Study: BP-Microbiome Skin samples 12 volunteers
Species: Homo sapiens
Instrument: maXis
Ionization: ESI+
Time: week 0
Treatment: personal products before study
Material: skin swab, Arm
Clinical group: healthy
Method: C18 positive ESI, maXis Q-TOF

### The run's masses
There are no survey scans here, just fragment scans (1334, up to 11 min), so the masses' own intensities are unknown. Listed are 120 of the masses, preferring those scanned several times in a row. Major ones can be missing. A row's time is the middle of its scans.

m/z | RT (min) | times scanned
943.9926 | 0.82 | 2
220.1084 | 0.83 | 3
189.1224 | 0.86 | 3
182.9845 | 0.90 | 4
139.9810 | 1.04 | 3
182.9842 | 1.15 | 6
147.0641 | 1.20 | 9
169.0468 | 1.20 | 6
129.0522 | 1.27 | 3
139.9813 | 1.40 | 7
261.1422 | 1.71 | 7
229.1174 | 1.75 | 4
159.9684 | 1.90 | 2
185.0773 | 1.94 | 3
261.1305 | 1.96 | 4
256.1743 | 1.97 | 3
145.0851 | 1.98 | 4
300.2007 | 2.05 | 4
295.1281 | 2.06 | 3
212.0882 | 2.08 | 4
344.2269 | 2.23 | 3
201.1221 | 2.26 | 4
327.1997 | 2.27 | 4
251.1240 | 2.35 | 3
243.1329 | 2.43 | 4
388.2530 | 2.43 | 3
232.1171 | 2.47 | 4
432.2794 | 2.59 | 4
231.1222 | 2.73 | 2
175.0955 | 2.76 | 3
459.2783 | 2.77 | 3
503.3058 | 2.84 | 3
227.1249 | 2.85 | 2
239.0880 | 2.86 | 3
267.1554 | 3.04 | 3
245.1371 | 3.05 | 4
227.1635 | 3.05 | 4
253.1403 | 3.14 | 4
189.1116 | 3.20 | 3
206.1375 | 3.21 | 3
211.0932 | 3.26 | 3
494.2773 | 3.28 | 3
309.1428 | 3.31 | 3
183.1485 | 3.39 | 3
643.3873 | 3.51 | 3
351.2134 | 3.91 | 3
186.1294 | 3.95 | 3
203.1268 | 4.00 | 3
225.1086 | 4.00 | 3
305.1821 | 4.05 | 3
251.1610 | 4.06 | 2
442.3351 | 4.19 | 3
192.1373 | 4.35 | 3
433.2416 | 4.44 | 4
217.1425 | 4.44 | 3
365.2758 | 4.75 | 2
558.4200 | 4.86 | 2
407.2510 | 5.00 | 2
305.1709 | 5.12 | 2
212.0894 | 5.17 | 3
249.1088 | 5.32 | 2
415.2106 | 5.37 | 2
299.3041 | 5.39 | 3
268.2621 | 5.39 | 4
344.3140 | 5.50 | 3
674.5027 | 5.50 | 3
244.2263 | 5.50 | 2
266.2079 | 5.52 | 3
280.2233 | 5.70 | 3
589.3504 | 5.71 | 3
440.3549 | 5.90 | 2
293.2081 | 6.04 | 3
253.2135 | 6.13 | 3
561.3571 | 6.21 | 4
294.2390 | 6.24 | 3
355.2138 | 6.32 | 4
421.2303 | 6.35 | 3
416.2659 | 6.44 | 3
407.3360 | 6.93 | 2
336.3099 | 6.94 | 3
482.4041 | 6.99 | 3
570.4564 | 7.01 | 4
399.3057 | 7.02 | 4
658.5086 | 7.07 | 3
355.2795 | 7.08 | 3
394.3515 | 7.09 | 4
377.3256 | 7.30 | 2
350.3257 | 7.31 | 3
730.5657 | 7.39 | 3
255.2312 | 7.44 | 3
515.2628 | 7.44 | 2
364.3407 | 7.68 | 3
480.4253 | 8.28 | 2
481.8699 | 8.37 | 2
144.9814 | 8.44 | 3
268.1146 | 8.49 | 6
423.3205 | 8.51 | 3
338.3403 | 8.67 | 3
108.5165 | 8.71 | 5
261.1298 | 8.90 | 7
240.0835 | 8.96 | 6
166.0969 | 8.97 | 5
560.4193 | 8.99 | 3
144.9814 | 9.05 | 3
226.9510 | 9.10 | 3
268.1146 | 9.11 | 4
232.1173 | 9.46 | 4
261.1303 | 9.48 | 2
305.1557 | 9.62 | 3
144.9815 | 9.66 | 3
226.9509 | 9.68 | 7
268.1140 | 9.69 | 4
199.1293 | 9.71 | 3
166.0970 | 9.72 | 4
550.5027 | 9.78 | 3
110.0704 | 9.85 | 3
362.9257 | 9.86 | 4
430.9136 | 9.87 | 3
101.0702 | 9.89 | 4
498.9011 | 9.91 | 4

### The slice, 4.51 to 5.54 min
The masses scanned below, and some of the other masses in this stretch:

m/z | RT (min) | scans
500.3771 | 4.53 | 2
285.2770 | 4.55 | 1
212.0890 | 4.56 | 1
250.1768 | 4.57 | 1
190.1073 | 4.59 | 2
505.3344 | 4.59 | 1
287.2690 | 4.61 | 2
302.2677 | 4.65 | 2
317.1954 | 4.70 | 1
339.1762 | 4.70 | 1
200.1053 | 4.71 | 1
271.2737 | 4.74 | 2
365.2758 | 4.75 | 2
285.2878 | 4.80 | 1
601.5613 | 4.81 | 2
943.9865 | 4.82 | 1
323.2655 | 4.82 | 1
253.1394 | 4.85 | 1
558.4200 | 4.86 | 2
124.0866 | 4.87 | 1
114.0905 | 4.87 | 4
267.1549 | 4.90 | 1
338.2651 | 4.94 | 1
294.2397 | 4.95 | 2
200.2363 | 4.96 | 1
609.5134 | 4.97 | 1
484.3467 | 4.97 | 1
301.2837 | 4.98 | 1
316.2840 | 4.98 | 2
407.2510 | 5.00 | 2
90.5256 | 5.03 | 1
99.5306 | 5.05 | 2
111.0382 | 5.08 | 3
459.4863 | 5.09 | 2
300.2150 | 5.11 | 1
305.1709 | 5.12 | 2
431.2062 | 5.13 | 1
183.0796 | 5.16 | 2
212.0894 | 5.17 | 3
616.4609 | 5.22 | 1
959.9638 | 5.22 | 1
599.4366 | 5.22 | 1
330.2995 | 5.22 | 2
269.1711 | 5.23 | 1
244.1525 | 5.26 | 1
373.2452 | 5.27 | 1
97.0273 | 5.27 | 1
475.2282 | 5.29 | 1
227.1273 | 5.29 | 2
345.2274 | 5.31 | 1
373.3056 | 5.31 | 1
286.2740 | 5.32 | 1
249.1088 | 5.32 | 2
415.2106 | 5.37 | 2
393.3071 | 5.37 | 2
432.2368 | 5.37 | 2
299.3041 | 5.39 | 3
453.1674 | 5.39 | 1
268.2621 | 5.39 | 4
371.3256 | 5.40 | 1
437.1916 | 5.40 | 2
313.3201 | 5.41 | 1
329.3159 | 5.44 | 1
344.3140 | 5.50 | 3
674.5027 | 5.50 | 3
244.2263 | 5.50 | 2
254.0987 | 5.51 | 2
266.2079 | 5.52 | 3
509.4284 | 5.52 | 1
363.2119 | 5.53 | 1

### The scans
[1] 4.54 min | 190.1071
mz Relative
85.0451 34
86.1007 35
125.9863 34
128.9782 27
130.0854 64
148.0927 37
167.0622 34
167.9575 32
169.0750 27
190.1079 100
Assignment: Tentative composition C8H16NO4+. A better scan would help confirm this. Some main peaks are unassigned, so the spectrum may be mixed.

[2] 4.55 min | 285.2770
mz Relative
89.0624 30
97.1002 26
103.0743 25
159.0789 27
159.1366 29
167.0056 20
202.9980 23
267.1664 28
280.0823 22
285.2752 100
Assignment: Small ions: 97.1002 C7H13+.

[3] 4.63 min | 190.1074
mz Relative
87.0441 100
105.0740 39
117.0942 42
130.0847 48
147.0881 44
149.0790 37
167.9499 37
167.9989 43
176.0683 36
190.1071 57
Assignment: Tentative composition C8H16NO4+. Some main peaks are unassigned, so the spectrum may be mixed.

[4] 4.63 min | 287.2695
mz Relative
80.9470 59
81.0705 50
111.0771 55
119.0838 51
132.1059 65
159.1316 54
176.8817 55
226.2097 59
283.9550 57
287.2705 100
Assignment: Tentative composition C16H35N2O2+. A better scan would help confirm this. Some main peaks are unassigned, so the spectrum may be mixed.

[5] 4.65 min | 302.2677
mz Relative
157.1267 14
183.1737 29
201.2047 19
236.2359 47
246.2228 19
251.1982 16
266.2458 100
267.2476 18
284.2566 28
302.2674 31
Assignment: Tentative composition C17H36NO3+. A better scan would help confirm this.
Ranked candidates for C17H35NO3 [M+H]+: 2-dodecyl-5-(hydroxymethyl)pyrrolidine-3,4-diol, CCCCCCCCCCCCC1NC(CO)C(O)C1O, p=0.06; 2-(hydroxymethyl)-6-undecylpiperidine-3,4-diol, CCCCCCCCCCCC1CC(O)C(O)C(CO)N1, p=0.05; 14-(2-hydroxypropylamino)tetradecanoic acid, CC(O)CNCCCCCCCCCCCCCC(=O)O, p=0.04; none of these, p=0.85
Peak assignments: 183.1737: C12H23O+; 236.2359: C16H30N+; 266.2458: C17H32NO+; 284.2566: C17H34NO2+; 302.2674: precursor

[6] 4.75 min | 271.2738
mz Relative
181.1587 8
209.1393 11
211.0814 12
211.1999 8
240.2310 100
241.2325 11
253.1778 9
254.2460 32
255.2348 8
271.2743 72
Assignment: [M+H]+ of C16H34N2O; a weak lead is putrescine-C12:0, CCCCCCCCCCCC(=O)NCCCCN or something close to it. A better scan would help confirm this.
Peak assignments: 240.2310: C15H30NO+; 254.2460: C16H32NO+; 271.2743: precursor

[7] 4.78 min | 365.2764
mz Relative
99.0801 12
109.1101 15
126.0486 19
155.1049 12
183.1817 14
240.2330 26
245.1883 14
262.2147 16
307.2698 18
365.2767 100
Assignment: [M+Na]+ of C19H38N2O3; a weak lead is Lauramidopropyl betaine, CCCCCCCCCCCC(=O)NCCC[N+](C)(C)CC(=O)[O-] or something close to it.

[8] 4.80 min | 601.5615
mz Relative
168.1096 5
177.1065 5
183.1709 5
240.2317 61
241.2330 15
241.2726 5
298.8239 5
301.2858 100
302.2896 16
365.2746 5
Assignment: Tentative composition C34H73N4O4+. This ion alone may not settle the call.
Peak assignments: 240.2317: C15H30NO+; 301.2858: C17H37N2O2+

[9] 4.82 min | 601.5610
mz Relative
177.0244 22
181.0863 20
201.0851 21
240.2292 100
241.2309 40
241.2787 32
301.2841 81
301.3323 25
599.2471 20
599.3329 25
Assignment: Tentative composition C34H73N4O4+. A better scan would help confirm this. Some main peaks are unassigned, so the spectrum may be mixed.

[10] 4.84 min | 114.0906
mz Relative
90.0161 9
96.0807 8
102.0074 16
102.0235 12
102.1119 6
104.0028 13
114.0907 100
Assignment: Ion formula C6H12NO+; adduct and structure open. A better scan would help confirm this.

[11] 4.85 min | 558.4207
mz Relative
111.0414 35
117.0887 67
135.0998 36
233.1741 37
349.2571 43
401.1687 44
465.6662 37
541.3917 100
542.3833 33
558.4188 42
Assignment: Tentative composition C27H60NO10+. This ion alone may not settle the call. Some main peaks are unassigned, so the spectrum may be mixed.

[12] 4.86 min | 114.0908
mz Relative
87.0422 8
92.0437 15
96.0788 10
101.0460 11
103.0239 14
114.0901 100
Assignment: Tentative composition C6H12NO+. A better scan would help confirm this.

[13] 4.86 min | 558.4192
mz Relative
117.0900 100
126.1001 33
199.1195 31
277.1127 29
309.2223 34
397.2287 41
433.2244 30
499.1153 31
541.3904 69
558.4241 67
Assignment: Tentative composition C27H60NO10+. The call may need more than this one scan. Some main peaks are unassigned, so the spectrum may be mixed.

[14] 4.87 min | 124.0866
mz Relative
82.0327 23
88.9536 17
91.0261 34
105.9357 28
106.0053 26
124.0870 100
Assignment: Ion formula C6H10N3+; adduct and structure open. A better scan would help confirm this.

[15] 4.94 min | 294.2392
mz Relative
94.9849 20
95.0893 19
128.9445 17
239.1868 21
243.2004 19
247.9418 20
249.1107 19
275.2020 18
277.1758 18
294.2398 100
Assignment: Tentative composition C16H33NNaO2+. This ion alone may not settle the call. Some main peaks are unassigned, so the spectrum may be mixed.

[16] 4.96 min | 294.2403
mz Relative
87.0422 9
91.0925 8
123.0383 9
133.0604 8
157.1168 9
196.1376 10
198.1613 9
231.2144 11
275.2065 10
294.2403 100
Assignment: Ion formula C16H33NNaO2+; adduct and structure open. This ion alone may not settle the call.

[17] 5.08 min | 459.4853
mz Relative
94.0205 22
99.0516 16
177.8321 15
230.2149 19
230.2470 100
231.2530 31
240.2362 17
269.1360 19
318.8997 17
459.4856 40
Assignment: Tentative composition C28H63N2O2+. A better scan would help confirm this. Some main peaks are unassigned, so the spectrum may be mixed.

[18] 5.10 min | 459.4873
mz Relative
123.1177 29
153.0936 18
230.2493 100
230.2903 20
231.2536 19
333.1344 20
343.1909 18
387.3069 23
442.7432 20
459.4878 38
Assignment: Tentative composition C28H63N2O2+. A better scan would help confirm this. Some main peaks are unassigned, so the spectrum may be mixed.

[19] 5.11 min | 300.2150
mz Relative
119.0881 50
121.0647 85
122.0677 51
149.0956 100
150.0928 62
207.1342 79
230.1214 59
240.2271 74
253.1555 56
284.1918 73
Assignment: Not annotated.

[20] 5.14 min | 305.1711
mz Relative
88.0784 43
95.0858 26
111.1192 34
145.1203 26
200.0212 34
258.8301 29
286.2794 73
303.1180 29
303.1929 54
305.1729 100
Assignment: Small ions: 95.0858 C7H11+.

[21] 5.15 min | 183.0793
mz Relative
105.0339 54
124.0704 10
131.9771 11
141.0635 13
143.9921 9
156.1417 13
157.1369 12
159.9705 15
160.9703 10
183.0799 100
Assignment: Ion formula C13H11O+; adduct and structure open. A better scan would help confirm this.

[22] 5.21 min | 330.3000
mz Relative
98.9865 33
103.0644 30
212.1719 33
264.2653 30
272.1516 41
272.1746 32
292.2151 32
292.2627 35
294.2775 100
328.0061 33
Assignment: Losses from the precursor: 2 H2O to 294.2775.

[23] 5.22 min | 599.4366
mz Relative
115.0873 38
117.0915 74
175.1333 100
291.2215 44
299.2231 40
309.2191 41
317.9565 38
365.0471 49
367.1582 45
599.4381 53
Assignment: Tentative composition C30H63O11+. A better scan would help confirm this. Some main peaks are unassigned, so the spectrum may be mixed.

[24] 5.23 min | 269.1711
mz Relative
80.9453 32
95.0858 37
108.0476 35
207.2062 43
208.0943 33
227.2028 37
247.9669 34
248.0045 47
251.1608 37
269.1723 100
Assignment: Ion formula C13H26NaO4+; adduct and structure open. This ion alone may not settle the call. Some main peaks are unassigned, so the spectrum may be mixed.

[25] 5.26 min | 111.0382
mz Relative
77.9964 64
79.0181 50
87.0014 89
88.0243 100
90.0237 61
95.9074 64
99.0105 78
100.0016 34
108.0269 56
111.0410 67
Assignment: No confident match or formula.

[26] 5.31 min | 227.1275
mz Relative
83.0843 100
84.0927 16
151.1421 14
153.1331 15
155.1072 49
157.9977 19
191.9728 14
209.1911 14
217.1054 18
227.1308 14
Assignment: Ion C12H19O4+, likely [M+H]+ of C12H18O4; structure open. A better scan would help confirm this.
Ranked candidates for C12H18O4 [M+H]+: 1,6-Bis(acryloyloxy)hexane, C=CC(=O)OCCCCCCOC(=O)C=C, p=0.11; (3-methyl-5-prop-2-enoyloxypentyl) prop-2-enoate, C=CC(=O)OCCC(C)CCOC(=O)C=C, p=0.05; none of these, p=0.84
Peak assignments: 83.0843: C6H11+; 155.1072: C9H15O2+

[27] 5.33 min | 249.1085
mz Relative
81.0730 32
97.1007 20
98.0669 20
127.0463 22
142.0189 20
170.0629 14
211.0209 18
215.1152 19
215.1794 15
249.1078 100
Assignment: Comes out with scan 26, and together they fit one molecule, C12H18O4, as [M+H]+ there and [M+Na]+ here. So this ion is probably C12H18NaO4+.

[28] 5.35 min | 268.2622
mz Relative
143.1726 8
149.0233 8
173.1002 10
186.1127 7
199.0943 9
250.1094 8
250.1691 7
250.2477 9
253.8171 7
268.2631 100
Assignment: Tentative composition C17H34NO+. A better scan would help confirm this.

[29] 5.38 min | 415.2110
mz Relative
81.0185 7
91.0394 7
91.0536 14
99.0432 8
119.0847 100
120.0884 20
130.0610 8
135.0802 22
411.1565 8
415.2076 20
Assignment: Ion C24H31O6+, likely [M+H]+ of C24H30O6; structure open.
Peak assignments: 91.0394: C3H7O3+; 91.0536: C7H7+; 99.0432: C5H7O2+; 119.0847: C9H11+; 135.0802: C9H11O+; 415.2076: precursor

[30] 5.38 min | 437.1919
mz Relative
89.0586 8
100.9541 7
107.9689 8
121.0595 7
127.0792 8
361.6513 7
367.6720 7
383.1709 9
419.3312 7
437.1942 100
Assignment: Appears at about the same time as scan 29, and the two masses fit one molecule, C24H30O6, as [M+H]+ there and [M+Na]+ here. That would make the ion C24H30NaO6+.

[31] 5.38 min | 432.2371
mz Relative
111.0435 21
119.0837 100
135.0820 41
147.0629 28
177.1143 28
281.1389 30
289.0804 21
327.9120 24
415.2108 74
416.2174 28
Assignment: Elutes with scan 29, and the two masses fit one molecule, C24H30O6, as [M+H]+ there and [M+NH4]+ here. That would make the ion C24H34NO6+.

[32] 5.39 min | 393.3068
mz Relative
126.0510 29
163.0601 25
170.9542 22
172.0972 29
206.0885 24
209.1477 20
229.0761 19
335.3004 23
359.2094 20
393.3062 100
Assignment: Ion formula C21H42N2NaO3+; adduct and structure open. This ion alone may not settle the call.

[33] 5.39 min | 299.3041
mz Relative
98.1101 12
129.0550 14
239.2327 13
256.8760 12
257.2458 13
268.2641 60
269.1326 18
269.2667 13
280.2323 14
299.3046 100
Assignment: Tentative composition C18H39N2O+. A better scan would help confirm this.

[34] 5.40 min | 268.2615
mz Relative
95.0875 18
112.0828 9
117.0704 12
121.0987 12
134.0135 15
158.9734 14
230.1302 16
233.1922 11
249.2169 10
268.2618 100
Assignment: Tentative composition C17H34NO+. A better scan would help confirm this.

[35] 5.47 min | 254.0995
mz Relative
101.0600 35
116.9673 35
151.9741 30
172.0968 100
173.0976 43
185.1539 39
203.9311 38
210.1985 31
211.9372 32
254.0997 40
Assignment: Tentative composition C10H17NNaO5+. This ion alone may not settle the call. Some main peaks are unassigned, so the spectrum may be mixed.

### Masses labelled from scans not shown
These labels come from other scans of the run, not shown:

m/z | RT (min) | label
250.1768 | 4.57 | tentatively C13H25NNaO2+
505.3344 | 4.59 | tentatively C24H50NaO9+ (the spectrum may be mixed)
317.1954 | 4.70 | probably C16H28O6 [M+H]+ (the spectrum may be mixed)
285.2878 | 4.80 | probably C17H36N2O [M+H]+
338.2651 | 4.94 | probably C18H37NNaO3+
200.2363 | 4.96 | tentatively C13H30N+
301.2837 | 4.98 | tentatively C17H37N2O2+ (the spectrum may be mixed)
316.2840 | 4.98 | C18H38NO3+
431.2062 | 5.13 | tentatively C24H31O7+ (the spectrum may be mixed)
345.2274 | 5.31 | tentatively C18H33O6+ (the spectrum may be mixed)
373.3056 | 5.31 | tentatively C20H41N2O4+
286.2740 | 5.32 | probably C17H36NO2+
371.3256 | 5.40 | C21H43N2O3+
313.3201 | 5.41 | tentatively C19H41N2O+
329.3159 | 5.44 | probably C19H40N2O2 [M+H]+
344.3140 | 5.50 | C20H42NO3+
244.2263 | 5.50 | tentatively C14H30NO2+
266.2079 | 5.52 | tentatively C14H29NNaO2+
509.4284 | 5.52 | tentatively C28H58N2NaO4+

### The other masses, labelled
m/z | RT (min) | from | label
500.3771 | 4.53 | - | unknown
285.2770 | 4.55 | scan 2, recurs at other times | unknown (perhaps background, or a peak's tail)
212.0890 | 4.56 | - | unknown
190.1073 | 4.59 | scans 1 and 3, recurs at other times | tentatively C8H16NO4+ (the spectrum may be mixed) (perhaps background, or a peak's tail)
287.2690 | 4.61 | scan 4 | tentatively C16H35N2O2+ (the spectrum may be mixed)
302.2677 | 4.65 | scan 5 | tentatively C17H36NO3+
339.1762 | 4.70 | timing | probably [M+Na]+ of the molecule that gives 317.1954 (C16H28O6)
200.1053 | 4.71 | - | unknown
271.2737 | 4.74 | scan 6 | tentatively putrescine-C12:0 or an isomer, C16H34N2O [M+H]+
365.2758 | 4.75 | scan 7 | tentatively Lauramidopropyl betaine or an isomer, C19H38N2O3 [M+Na]+, usually a lab contaminant
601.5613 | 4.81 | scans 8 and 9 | tentatively C34H73N4O4+
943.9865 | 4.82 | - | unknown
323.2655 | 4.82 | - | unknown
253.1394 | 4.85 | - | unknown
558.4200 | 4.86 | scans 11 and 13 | tentatively C27H60NO10+ (the spectrum may be mixed)
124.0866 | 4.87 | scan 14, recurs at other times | probably C6H10N3+ (perhaps background, or a peak's tail)
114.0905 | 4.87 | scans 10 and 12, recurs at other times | probably C6H12NO+ (perhaps background, or a peak's tail)
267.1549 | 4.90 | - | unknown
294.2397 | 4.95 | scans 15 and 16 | tentatively C16H33NNaO2+ (the spectrum may be mixed)
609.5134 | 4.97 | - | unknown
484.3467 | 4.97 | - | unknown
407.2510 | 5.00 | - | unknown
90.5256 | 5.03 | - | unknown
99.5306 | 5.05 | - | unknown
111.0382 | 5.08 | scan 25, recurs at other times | unknown (perhaps background, or a peak's tail)
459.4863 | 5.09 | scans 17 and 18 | tentatively C28H63N2O2+ (the spectrum may be mixed)
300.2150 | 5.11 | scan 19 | unknown
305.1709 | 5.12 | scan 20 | unknown
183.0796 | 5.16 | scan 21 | probably C13H11O+
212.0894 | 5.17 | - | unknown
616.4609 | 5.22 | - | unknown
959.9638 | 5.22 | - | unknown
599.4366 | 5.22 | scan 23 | tentatively C30H63O11+ (the spectrum may be mixed)
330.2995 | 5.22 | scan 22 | unknown
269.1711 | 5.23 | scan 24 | probably C13H26NaO4+ (the spectrum may be mixed)
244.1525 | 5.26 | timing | probably [M+NH4]+ of the molecule that gives 227.1273 (C12H18O4)
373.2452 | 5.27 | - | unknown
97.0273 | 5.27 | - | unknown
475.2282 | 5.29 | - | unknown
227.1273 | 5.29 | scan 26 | probably C12H18O4 [M+H]+
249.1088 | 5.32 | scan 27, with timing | probably [M+Na]+ of the molecule that gives 227.1273 (C12H18O4)
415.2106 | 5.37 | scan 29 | probably C24H30O6 [M+H]+
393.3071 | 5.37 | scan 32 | probably C21H42N2NaO3+
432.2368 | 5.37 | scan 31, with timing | probably [M+NH4]+ of the molecule that gives 415.2106 (C24H30O6)
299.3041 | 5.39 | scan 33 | tentatively C18H39N2O+
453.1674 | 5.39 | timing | probably [M+K]+ of the molecule that gives 415.2106 (C24H30O6)
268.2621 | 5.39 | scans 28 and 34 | tentatively C17H34NO+
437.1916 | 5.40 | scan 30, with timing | probably [M+Na]+ of the molecule that gives 415.2106 (C24H30O6)
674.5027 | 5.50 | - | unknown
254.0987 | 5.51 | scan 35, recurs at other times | tentatively C10H17NNaO5+ (the spectrum may be mixed) (perhaps background, or a peak's tail)
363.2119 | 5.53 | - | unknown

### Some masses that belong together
- At 4.70 min, 2 masses probably come from one molecule, C16H28O6: 317.1954 [M+H]+ and 339.1762 [M+Na]+.
- At 5.29 min, 3 masses probably come from one molecule, C12H18O4: 227.1273 [M+H]+, 249.1088 [M+Na]+ and 244.1525 [M+NH4]+.
- At 5.37 min, 4 masses probably come from one molecule, C24H30O6: 415.2106 [M+H]+, 437.1916 [M+Na]+, 432.2368 [M+NH4]+ and 453.1674 [M+K]+.